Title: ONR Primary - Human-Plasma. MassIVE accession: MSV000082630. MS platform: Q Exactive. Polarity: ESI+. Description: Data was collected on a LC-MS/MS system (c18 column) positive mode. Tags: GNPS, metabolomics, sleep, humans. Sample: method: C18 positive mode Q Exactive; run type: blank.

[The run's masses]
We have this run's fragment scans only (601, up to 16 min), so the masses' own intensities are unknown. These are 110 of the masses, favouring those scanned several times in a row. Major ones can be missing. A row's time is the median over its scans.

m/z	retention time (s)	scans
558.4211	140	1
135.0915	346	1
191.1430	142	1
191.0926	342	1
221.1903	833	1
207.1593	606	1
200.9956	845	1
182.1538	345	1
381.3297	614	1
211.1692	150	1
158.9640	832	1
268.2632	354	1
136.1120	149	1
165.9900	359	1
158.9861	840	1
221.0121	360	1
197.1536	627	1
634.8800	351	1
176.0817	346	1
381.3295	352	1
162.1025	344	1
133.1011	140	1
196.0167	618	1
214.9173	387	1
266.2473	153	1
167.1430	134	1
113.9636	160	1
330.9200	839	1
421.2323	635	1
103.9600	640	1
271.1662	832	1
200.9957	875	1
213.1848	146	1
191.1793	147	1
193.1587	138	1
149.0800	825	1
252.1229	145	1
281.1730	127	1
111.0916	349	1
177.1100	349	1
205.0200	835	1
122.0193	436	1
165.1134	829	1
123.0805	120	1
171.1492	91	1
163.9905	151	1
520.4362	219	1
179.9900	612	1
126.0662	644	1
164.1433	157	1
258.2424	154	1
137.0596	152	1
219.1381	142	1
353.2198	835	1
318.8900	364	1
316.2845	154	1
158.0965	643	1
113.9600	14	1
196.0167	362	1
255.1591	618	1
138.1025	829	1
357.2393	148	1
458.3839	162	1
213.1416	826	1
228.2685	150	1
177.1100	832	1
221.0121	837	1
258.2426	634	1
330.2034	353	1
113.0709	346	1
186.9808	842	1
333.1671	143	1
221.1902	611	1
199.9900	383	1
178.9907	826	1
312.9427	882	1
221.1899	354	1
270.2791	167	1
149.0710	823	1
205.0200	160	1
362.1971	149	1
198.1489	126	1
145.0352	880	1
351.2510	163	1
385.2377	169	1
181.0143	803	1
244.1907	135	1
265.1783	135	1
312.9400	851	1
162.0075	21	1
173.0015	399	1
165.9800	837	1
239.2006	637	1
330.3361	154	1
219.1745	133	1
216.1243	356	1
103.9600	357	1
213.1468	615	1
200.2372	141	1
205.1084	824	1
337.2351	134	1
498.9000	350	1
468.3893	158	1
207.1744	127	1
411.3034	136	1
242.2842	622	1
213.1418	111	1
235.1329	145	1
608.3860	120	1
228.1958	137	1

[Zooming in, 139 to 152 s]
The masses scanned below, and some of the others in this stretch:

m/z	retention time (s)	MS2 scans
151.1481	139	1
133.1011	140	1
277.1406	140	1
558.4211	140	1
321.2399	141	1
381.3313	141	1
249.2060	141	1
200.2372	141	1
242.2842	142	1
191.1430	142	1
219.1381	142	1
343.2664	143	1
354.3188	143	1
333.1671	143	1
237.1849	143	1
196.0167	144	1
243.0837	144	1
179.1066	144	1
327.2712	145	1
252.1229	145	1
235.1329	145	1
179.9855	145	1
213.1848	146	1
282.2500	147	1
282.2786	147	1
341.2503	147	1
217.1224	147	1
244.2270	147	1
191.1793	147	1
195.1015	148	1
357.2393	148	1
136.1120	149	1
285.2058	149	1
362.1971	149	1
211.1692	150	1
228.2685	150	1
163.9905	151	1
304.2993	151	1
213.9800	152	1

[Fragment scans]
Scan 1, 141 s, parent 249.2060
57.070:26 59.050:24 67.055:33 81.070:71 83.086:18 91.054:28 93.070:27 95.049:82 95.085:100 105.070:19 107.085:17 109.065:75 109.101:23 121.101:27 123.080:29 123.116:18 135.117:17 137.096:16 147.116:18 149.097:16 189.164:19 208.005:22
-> Assigned product ions: 109.065 C7H9O+, 95.085 C7H11+, 95.049 C6H7O+. Tentative composition C13H29O4+.

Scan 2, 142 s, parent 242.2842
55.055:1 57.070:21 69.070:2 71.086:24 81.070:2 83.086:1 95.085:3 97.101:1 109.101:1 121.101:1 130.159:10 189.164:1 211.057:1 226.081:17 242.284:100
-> Composition C16H36N+; not identified further. Likely class: Organonitrogen compounds.

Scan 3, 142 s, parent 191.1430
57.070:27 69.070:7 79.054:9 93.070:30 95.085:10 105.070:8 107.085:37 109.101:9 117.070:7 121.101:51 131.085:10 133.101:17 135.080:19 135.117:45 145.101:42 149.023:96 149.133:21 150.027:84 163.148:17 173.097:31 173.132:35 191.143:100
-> Neutral losses: H2O to 173.132, C2H2O to 149.133, C2H6O to 145.101, C4H8 to 135.080. Composition C13H19O+; not identified further.

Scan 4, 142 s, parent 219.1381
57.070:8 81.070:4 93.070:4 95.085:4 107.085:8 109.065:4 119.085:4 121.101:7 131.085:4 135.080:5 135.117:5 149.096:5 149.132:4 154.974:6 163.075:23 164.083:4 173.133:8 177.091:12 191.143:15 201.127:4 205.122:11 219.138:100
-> Assigned ions: 191.143 C13H19O+, 177.091 C11H13O2+, 163.075 C10H11O2+. Composition C14H19O2+; not identified further.

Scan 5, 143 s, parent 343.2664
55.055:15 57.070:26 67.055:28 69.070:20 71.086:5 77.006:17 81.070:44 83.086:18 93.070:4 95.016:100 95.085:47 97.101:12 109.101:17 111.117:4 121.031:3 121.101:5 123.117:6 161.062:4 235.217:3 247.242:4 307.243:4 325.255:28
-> Neutral losses: H2O to 325.255. Tentative composition C20H39O2S+.
Candidates for C20H38O2S [M+H]+, with the chance of each: CCCCCC=CCC=CCCCCCCCCS(=O)CCO (in silico), p=0.16; other, p=0.84

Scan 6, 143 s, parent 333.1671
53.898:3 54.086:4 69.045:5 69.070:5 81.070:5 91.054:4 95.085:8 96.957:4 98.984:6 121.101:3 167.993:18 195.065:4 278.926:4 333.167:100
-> No annotation.

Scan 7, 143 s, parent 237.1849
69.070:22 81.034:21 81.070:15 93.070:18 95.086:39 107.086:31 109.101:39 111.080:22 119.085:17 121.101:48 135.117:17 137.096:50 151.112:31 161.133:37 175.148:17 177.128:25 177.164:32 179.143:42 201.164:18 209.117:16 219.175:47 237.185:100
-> Composition C15H25O2+; not identified further. Likely class: Prenol lipids.

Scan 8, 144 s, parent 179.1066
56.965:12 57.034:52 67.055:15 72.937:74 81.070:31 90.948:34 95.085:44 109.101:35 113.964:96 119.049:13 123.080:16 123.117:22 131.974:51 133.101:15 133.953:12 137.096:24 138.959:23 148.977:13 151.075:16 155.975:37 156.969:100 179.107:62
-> Neutral losses: C2H4 to 151.075, C2H2O to 137.096, CH2O2 to 133.101. Assigned product ions: 109.101 C8H13+, 95.085 C7H11+, 81.070 C6H9+, 57.034 C3H5O+. Likely formula C11H14O2 ([M+H]+, ion C11H15O2+).

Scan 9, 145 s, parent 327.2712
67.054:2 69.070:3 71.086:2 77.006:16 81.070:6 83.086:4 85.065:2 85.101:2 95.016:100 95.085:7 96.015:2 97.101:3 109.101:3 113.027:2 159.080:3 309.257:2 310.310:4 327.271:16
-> Not annotated.

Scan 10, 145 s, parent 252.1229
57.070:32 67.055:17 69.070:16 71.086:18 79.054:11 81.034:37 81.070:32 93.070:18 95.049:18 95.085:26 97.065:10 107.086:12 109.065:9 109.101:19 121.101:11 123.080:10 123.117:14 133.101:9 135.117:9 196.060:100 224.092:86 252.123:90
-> Neutral losses: C2H4 to 224.092, C4H8 to 196.060, C5H7NO3 to 123.080. Likely formula C13H17NO4 ([M+H]+, ion C13H18NO4+). Likely class: Pyridines and derivatives.
Candidates for C13H17NO4 [M+H]+, with the chance of each: CCOC(=O)c1cc(C(=O)OCC)c(C)nc1C, p=0.48; diethyl 2-ethylpyridine-3,5-dicarboxylate, CCOC(=O)c1cnc(CC)c(C(=O)OCC)c1, p=0.07; other, p=0.45

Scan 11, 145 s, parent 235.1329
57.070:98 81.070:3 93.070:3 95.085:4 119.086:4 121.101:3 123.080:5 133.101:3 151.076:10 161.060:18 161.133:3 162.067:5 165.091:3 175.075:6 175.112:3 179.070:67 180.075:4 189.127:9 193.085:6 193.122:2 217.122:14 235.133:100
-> Fragments: 217.122 C14H17O2+, 179.070 C10H11O3+, 161.060 C10H9O2+, 57.070 C4H9+. Composition C14H19O3+; not identified further.

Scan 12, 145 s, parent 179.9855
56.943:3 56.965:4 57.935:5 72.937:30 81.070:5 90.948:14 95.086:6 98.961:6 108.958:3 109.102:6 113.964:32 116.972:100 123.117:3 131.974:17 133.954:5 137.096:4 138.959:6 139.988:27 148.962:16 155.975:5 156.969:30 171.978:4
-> Reads as iron adduct ion (FeC5H6N3O+).

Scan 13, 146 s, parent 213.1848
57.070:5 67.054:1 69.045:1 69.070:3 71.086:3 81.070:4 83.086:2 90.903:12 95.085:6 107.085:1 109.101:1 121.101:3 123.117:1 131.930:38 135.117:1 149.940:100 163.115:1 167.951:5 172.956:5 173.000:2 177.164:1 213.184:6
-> Reads as inorganic or metal-containing ion.

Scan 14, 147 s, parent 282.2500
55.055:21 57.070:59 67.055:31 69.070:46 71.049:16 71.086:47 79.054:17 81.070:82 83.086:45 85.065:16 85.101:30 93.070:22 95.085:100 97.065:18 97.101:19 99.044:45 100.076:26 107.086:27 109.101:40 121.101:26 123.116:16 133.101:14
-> Not annotated.

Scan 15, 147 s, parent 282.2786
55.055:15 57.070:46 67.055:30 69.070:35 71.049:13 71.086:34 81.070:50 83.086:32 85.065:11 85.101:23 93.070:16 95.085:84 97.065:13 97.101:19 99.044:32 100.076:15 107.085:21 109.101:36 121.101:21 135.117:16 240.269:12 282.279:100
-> Composition C18H36NO+; not identified further.

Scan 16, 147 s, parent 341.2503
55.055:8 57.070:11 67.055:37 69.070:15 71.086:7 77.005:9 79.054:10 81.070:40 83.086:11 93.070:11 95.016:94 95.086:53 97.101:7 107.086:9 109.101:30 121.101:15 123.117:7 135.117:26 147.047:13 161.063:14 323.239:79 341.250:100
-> Neutral losses: H2O to 323.239. Tentative formulas, best first: C20H37O2S+, score 0.64. Under C20H37O2S+: assigned ions: 323.239 C20H35OS+, 109.101 C8H13+, 95.086 C7H11+, 95.016 C2H7O2S+, 81.070 C6H9+, 67.055 C5H7+.

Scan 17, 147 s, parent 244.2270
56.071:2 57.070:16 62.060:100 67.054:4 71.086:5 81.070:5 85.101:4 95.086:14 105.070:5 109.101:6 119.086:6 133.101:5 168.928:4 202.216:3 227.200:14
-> Putatively N-lauroylethanolamine (C14H29NO2, [M+H]+): CCCCCCCCCCCC(=O)NCCO The spectrum does not place double bonds or branches.

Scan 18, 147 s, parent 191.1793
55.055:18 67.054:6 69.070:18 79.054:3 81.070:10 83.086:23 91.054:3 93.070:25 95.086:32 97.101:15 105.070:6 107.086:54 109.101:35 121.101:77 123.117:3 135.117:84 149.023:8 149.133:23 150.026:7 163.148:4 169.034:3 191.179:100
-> Assigned product ions: 135.117 C10H15+, 121.101 C9H13+, 109.101 C8H13+, 107.086 C8H11+. Composition C14H23+; not identified further.

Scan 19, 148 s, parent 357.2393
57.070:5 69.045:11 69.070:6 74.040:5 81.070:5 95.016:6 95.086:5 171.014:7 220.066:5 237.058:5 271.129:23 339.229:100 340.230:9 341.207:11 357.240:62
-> Neutral losses: H2O to 339.229. Tentative formulas, best first: C18H33N2O5+, score 0.38.

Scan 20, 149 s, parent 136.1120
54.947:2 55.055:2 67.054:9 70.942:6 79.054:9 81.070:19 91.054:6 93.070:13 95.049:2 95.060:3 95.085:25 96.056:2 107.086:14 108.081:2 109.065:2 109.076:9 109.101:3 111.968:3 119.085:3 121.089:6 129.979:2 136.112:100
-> Fragments: 107.086 C8H11+, 95.085 C7H11+, 93.070 C7H9+, 81.070 C6H9+, 79.054 C6H7+, 67.054 C5H7+. Composition C9H14N+; not identified further.

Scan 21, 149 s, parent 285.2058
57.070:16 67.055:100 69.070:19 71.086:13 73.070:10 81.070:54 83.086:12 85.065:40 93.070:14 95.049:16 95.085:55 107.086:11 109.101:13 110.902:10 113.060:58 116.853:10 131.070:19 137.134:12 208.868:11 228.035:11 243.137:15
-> Assigned ions: 113.060 C6H9O2+, 67.055 C5H7+. Composition C16H29O4+; not identified further.

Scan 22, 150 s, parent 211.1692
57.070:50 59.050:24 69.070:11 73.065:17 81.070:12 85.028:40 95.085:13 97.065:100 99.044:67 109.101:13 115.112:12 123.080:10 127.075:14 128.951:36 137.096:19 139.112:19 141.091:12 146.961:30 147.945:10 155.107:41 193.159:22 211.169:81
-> Peaks explained: 155.107 C9H15O2+, 99.044 C5H7O2+, 97.065 C6H9O+, 85.028 C4H5O2+, 59.050 C3H7O+, 57.070 C4H9+. Composition C13H23O2+; not identified further.

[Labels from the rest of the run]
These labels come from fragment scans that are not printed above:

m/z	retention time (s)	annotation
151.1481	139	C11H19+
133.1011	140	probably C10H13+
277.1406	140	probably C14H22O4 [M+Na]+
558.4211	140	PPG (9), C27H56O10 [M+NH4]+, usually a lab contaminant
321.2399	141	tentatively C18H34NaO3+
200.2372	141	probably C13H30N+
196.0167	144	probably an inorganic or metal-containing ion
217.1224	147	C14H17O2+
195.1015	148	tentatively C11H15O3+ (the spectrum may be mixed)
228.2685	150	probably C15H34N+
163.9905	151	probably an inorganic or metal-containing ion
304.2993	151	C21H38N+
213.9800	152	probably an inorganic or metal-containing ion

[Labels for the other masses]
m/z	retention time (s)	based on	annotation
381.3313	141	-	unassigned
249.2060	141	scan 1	tentatively C13H29O4+
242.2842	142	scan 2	C16H36N+
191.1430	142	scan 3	C13H19O+
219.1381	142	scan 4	C14H19O2+
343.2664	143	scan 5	tentatively C20H39O2S+
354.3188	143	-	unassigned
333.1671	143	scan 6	unassigned
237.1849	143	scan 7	C15H25O2+
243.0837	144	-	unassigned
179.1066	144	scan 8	probably C11H14O2 [M+H]+
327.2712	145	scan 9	unassigned
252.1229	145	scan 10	probably C13H17NO4 [M+H]+
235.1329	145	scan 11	C14H19O3+
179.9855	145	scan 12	probably an iron adduct ion
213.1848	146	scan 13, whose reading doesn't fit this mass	unassigned
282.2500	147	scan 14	unassigned
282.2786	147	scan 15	C18H36NO+
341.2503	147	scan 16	unassigned
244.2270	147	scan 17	putatively N-lauroylethanolamine or an isomer, C14H29NO2 [M+H]+
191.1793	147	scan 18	C14H23+
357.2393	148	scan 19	unassigned
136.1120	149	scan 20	C9H14N+
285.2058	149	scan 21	C16H29O4+
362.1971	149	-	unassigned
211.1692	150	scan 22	C13H23O2+